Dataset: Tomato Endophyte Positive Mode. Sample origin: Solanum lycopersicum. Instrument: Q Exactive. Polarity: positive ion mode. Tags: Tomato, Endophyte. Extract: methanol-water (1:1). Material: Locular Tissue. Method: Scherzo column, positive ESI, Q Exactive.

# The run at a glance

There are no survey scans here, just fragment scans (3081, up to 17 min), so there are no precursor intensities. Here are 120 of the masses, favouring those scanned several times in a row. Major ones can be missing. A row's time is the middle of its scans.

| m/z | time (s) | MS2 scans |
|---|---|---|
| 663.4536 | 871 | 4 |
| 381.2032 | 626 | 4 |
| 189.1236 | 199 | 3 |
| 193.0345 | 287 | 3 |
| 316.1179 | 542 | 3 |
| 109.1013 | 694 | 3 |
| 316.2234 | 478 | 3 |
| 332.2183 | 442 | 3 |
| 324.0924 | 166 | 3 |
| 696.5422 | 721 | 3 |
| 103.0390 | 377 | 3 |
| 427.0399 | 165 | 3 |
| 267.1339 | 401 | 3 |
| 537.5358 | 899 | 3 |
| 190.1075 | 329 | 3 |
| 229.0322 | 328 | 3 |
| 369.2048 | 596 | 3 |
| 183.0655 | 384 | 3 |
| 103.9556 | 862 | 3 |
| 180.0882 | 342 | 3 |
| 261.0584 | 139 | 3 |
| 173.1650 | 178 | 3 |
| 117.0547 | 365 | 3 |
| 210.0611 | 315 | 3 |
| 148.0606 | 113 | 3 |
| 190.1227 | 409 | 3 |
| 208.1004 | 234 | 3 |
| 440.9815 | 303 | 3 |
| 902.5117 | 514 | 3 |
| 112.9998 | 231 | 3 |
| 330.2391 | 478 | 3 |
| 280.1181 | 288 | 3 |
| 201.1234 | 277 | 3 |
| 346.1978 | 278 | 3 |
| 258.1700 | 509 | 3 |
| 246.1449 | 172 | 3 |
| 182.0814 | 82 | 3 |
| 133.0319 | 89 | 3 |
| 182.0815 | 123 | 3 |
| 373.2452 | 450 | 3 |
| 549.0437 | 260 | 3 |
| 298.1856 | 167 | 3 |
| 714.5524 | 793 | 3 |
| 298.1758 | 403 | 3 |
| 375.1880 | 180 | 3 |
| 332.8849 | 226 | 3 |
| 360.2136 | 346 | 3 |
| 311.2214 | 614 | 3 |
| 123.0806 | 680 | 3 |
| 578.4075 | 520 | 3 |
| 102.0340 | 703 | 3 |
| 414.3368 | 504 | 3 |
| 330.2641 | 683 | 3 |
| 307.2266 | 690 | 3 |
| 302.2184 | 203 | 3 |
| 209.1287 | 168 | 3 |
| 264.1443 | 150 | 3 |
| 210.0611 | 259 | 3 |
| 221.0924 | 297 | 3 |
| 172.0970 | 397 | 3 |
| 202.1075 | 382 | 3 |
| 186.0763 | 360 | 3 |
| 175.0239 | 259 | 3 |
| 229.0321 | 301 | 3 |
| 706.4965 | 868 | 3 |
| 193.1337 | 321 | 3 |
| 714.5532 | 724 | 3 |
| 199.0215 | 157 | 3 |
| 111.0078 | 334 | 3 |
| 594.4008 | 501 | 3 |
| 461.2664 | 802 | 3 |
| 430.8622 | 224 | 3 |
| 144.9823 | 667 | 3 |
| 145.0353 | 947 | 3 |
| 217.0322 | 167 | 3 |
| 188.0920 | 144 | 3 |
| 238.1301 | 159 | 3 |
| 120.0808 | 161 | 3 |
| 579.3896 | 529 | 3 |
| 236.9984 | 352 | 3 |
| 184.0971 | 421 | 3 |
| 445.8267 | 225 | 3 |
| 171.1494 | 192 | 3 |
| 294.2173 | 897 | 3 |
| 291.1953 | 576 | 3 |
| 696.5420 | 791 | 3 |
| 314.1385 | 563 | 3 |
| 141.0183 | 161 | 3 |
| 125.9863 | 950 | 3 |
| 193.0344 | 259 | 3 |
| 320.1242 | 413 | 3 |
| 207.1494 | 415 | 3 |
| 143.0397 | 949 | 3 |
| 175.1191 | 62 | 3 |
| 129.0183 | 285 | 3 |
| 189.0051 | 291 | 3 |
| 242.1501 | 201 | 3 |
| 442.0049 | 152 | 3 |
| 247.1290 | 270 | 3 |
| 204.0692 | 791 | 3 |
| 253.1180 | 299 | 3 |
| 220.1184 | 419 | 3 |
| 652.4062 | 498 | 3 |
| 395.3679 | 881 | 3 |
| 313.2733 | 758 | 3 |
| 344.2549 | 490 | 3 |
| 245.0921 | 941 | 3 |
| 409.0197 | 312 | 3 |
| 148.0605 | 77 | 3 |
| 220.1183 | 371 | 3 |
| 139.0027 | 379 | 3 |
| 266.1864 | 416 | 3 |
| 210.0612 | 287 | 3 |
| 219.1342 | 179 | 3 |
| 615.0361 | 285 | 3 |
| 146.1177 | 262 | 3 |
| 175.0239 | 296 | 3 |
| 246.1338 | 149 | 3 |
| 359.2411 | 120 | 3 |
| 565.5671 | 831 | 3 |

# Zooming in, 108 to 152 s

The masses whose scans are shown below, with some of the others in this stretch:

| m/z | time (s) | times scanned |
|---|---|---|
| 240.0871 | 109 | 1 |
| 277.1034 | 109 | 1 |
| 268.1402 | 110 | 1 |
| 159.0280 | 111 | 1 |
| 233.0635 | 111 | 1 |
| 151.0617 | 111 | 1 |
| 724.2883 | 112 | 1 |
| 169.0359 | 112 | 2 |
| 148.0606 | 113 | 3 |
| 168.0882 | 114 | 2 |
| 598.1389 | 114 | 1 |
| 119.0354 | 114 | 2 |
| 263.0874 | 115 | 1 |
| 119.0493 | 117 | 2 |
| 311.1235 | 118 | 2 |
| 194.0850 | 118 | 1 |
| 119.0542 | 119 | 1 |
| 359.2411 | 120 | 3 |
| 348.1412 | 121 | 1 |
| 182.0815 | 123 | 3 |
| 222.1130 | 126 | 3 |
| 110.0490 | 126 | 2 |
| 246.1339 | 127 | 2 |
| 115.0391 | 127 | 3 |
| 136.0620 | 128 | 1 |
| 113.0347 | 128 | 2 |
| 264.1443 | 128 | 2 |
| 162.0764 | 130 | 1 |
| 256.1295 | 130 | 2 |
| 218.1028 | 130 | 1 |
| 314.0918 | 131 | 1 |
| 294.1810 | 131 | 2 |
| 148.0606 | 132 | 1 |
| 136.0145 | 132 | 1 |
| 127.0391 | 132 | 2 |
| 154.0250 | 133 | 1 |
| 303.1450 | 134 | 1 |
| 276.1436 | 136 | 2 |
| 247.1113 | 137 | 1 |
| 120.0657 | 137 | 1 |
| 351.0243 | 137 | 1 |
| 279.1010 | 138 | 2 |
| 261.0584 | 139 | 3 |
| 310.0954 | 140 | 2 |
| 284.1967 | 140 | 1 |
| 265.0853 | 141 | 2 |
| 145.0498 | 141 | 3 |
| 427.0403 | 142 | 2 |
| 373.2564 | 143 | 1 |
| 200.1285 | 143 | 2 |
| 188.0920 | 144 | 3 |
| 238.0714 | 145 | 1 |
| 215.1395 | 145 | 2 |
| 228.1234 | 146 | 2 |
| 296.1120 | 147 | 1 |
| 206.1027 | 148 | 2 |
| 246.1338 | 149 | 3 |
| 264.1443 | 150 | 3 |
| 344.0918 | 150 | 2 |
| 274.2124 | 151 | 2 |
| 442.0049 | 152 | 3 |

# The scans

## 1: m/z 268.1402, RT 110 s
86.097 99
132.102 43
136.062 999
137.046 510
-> Ranked ion formulas (unconfirmed): C11H18N5O3+, score 0.54. Top candidate: [M+H]+ of C11H17N5O3. If C11H18N5O3+: assigned ions: 137.046 C5H5N4O+, 136.062 C5H6N5+, 132.102 C6H14NO2+, 86.097 C5H12N+. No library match.

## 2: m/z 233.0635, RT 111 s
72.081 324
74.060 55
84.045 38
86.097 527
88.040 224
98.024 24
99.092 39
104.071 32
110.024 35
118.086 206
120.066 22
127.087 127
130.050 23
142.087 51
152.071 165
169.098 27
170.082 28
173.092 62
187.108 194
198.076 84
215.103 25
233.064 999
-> By mass alone: 110.024 C5H4NO2+, 88.040 C3H6NO2+, 84.045 C4H6NO+, 74.060 C3H8NO+. No confident formula. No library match.

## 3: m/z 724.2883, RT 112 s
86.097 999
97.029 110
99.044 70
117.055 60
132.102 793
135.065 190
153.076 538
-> Ranked ion formulas (unconfirmed): C27H50NO21+, score 0.73. If C27H50NO21+: peaks explained: 153.076 C5H13O5+, 135.065 C5H11O4+, 132.102 C6H14NO2+, 99.044 C5H7O2+, 97.029 C5H5O2+, 86.097 C5H12N+. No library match.

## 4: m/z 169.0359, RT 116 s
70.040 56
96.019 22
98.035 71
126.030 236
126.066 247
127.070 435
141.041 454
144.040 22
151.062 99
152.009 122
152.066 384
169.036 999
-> Mass differences fit NH3 to 152.009, CO to 141.041, HNCO to 126.030. Fragments: 141.041 C4H5N4O2+, 126.030 C4H4N3O2+, 98.035 C3H4N3O+, 96.019 C3H2N3O+. [M+H]+ of C5H4N4O3; best candidate, uncertain: Uric acid, O=c1[nH]c(=O)c2[nH]c(O)nc2[nH]1.

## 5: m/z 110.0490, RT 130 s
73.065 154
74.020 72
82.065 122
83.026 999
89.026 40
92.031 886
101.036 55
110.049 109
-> No confident formula. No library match.

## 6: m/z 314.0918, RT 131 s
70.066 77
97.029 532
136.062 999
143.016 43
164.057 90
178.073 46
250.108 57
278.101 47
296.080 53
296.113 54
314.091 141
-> [M+H]+ of C11H15N5O4S, probably 5'-Deoxy-5'-(methylsulfinyl)adenosine, C[S+]([O-])CC1OC(n2cnc3c(N)ncnc32)C(O)C1O. (p = 0.70). Likely class: 5'-deoxyribonucleosides.
Structure candidates for C11H15N5O4S [M+H]+, most likely first:
5'-Deoxy-5'-(methylsulfinyl)adenosine, C[S+]([O-])CC1OC(n2cnc3c(N)ncnc32)C(O)C1O 70%
other 30%

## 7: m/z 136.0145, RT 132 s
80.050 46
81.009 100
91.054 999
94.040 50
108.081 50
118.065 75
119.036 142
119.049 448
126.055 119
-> No confident formula. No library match.

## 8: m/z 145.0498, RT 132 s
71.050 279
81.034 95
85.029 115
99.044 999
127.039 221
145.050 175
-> Composition C6H9O4+; not identified further. (p = 1.00)

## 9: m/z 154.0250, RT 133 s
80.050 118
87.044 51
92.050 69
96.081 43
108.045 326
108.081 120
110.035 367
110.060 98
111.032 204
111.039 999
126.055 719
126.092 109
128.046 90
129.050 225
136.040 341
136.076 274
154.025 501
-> Mass differences fit CO2 to 110.035. Tentative composition C5H4N3O3+. The call may need more than this one scan. Much of the strong signal is not assigned to this ion.

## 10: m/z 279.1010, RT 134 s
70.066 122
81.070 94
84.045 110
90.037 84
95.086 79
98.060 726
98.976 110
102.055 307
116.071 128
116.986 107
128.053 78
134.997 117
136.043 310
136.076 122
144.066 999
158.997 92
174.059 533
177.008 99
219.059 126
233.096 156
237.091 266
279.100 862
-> Fragment formulas: 237.091 C8H17N2O4S+, 174.059 C7H12NO2S+, 144.066 C6H10NO3+, 136.043 C4H10NO2S+, 102.055 C4H8NO2+, 98.060 C5H8NO+. C10H19N2O5S+; most likely C10H18N2O5S as [M+H]+. No structure assigned. (p = 0.98). Likely class: Carboxylic acids and derivatives.
Structure candidates for C10H18N2O5S [M+H]+, most likely first:
CC(=O)NC(CCSCCC(N)C(=O)O)C(=O)O (in silico) 17%
other 83%

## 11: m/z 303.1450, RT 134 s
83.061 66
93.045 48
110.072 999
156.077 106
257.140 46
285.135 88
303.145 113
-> Peaks explained: 285.135 C15H17N4O2+, 257.140 C14H17N4O+, 156.077 C6H10N3O2+, 110.072 C5H8N3+, 93.045 C5H5N2+, 83.061 C4H7N2+. [M+H]+ of C15H18N4O3; a weak lead is Histidinyl-Phenylalanine, NC(Cc1cnc[nH]1)C(=O)NC(Cc1ccccc1)C(=O)O or something close to it. (p = 0.52). Likely class: Carboxylic acids and derivatives.
Structure candidates for C15H18N4O3 [M+H]+, most likely first:
Histidinyl-Phenylalanine, NC(Cc1cnc[nH]1)C(=O)NC(Cc1ccccc1)C(=O)O 30%
Phe-his, NC(Cc1ccccc1)C(=O)NC(Cc1cnc[nH]1)C(=O)O 5%
other 65%

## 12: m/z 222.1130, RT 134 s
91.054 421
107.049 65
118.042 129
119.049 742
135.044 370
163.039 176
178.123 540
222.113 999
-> Composition C12H16NO3+; not identified further. (p = 1.00)

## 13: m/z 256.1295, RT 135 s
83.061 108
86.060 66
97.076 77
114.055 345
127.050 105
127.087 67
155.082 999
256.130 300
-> Composition C11H18N3O4+; not identified further. (p = 0.96)

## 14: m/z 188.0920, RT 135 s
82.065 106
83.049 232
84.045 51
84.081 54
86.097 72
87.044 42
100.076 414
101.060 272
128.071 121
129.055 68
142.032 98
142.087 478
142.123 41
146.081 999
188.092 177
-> Assigned product ions: 146.081 C6H12NO3+, 142.087 C7H12NO2+, 101.060 C5H9O2+, 100.076 C5H10NO+. C8H14NO4+; most likely C8H13NO4 as [M+H]+. No structure assigned. (p = 0.93).
Structure candidates for C8H13NO4 [M+H]+, most likely first:
5-(acetamidomethyl)oxolane-2-carboxylic acid, CC(=O)NCC1CCC(C(=O)O)O1 9%
6-acetamido-2-oxohexanoic acid, CC(=O)NCCCCC(=O)C(=O)O 4%
other 87%

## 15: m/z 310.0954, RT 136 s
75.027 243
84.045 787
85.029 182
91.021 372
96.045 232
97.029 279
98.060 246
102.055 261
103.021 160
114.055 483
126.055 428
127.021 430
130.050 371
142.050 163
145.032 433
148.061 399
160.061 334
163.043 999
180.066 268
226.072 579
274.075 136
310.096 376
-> Tentative composition C11H20NO7S+. (p = 0.59)

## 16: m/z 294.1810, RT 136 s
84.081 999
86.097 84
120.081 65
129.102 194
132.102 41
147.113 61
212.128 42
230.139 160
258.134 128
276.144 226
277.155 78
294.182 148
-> Fragment formulas: 129.102 C6H13N2O+, 86.097 C5H12N+, 84.081 C5H10N+. [M+H]+ of C15H23N3O3; a weak lead is Lysylphenylalanine, NCCCCC(N)C(=O)NC(Cc1ccccc1)C(=O)O or something close to it. (p = 0.69) Likely class: Carboxylic acids and derivatives.

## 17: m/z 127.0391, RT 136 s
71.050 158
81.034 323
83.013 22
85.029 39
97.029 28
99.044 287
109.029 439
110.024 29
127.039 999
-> Composition C6H7O3+; not identified further. (p = 1.00)

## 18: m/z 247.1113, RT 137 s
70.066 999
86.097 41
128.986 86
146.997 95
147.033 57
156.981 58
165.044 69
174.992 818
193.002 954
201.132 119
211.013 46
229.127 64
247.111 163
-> Tentative composition C10H19N2O3S+. Much of the strong signal is not assigned to this ion.

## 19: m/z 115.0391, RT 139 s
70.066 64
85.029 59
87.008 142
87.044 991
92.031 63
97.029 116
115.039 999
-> Assigned ions: 97.029 C5H5O2+, 87.044 C4H7O2+, 87.008 C3H3O3+, 85.029 C4H5O2+. Composition C5H7O3+; not identified further. (p = 1.00)

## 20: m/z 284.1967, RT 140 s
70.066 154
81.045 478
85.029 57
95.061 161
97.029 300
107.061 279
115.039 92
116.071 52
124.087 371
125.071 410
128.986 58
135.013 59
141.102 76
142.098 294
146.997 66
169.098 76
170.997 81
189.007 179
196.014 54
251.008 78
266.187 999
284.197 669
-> Fragment formulas: 266.187 C14H24N3O2+, 125.071 C6H9N2O+, 124.087 C6H10N3+, 81.045 C4H5N2+. C14H26N3O3+; most likely C14H25N3O3 as [M+H]+. No structure assigned. (p = 0.94).
Structure candidates for C14H25N3O3 [M+H]+, most likely first:
CCCCCC(O)CC(=O)NC(CO)Cc1cnc[nH]1 (in silico) 7%
CCC(O)CCCCC(=O)NC(CO)Cc1cnc[nH]1 (in silico) 3%
O=C(CCCCCCCO)NC(CO)Cc1cnc[nH]1 (in silico) 3%
other 87%

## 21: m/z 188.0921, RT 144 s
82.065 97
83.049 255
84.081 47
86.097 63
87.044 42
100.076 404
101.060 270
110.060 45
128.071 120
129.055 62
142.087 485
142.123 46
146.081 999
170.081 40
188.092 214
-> Composition C8H14NO4+; not identified further. (p = 1.00)

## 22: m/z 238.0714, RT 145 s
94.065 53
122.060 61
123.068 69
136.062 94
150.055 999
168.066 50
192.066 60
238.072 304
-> Fragment formulas: 192.066 C10H10NO3+, 150.055 C8H8NO2+, 122.060 C7H8NO+. C11H12NO5+; most likely C11H11NO5 as [M+H]+. No structure assigned. (p = 0.84)

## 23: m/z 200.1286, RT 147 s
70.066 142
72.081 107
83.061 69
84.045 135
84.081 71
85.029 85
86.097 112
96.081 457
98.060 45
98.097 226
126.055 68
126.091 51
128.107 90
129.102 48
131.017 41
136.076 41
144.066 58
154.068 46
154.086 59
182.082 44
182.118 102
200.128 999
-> Composition C10H18NO3+; not identified further. (p = 1.00)

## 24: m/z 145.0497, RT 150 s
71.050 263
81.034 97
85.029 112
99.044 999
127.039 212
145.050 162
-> Composition C6H9O4+; not identified further. (p = 1.00)

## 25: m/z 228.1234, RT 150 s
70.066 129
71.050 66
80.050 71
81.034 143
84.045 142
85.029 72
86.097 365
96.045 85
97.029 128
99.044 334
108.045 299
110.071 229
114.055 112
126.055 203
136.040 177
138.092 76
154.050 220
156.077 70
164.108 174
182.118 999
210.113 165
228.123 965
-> Assigned ions: 182.118 C10H16NO2+, 108.045 C6H6NO+, 99.044 C5H7O2+, 86.097 C5H12N+. Composition C11H18NO4+; not identified further. (p = 1.00)

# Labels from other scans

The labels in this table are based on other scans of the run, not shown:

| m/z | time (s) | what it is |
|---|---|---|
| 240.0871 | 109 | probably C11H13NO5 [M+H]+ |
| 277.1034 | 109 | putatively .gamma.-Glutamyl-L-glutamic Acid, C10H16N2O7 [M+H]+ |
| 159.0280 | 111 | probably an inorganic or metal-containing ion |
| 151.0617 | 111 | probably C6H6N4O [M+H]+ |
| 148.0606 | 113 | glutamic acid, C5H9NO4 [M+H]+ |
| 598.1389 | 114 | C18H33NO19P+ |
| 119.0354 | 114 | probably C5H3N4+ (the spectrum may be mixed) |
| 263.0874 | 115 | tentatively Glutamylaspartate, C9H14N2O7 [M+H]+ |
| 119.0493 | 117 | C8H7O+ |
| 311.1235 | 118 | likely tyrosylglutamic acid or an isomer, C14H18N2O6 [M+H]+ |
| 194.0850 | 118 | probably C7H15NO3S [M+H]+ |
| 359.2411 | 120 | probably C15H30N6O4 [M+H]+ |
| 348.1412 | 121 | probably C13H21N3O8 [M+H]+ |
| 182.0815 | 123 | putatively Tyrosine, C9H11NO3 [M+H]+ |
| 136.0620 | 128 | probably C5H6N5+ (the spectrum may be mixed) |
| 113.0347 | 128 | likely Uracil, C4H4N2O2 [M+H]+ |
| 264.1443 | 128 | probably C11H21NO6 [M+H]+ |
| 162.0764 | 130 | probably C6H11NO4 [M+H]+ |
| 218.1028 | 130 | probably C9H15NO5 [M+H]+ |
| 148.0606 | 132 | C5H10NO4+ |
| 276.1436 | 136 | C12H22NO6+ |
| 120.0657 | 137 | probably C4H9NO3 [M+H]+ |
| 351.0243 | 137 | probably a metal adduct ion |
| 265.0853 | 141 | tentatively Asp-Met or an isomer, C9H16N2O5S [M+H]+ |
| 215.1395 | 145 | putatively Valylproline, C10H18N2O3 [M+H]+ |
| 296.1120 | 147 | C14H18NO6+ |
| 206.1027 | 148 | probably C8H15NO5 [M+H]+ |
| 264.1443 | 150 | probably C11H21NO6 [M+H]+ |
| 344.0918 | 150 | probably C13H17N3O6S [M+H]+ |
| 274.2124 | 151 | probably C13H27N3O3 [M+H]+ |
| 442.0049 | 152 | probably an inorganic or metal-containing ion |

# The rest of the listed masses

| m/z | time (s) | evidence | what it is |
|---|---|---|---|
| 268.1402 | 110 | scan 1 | no label |
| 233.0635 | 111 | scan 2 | no label |
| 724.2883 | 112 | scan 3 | no label |
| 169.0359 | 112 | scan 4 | tentatively Uric acid, C5H4N4O3 [M+H]+ |
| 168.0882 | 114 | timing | probably [M+NH4]+ of the molecule that gives 151.0617 (C6H6N4O) |
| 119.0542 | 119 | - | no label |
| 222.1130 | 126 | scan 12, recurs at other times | C12H16NO3+ (perhaps background, or a peak's tail) |
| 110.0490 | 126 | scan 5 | no label |
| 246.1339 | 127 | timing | probably [M+H-H2O]+ of the molecule that gives 264.1443 (C11H21NO6) |
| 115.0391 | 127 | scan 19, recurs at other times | C5H7O3+ (perhaps background, or a peak's tail) |
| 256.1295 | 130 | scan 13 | C11H18N3O4+ |
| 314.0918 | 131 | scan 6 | likely 5'-Deoxy-5'-(methylsulfinyl)adenosine, C11H15N5O4S [M+H]+ |
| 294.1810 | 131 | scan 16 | tentatively Lysylphenylalanine or an isomer, C15H23N3O3 [M+H]+ |
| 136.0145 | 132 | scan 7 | no label |
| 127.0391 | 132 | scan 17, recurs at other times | C6H7O3+ (perhaps background, or a peak's tail) |
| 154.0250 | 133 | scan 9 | tentatively C5H4N3O3+ (the spectrum may be mixed) |
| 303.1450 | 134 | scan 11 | tentatively Histidinyl-Phenylalanine or an isomer, C15H18N4O3 [M+H]+ |
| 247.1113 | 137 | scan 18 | tentatively C10H19N2O3S+ (the spectrum may be mixed) |
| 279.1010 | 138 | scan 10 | probably C10H18N2O5S [M+H]+ |
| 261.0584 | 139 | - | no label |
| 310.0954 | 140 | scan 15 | tentatively C11H20NO7S+ |
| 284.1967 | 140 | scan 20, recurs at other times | probably C14H25N3O3 [M+H]+ (perhaps background, or a peak's tail) |
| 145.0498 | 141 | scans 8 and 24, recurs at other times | C6H9O4+ (perhaps background, or a peak's tail) |
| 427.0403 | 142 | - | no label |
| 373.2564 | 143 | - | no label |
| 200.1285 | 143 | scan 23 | C10H18NO3+ |
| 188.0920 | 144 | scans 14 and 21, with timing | probably [M+H-H2O]+ of the molecule that gives 206.1027 (C8H15NO5) |
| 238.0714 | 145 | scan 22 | probably C11H11NO5 [M+H]+ |
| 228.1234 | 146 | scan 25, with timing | probably [M+H-2H2O]+ of the molecule that gives 264.1443 (C11H21NO6) |
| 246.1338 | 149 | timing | probably [M+H-H2O]+ of the molecule that gives 264.1443 (C11H21NO6) |

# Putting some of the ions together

- At 111 s, 2 masses probably come from one molecule, C6H6N4O: 151.0617 [M+H]+ and 168.0882 [M+NH4]+.
- At 128 s, 2 masses probably come from one molecule, C11H21NO6: 264.1443 [M+H]+ and 246.1339 [M+H-H2O]+.
- At 148 s, 2 masses probably come from one molecule, C8H15NO5: 206.1027 [M+H]+ and 188.0920 [M+H-H2O]+.
- At 150 s, 3 masses probably come from one molecule, C11H21NO6: 264.1443 [M+H]+, 246.1338 [M+H-H2O]+ and 228.1234 [M+H-2H2O]+.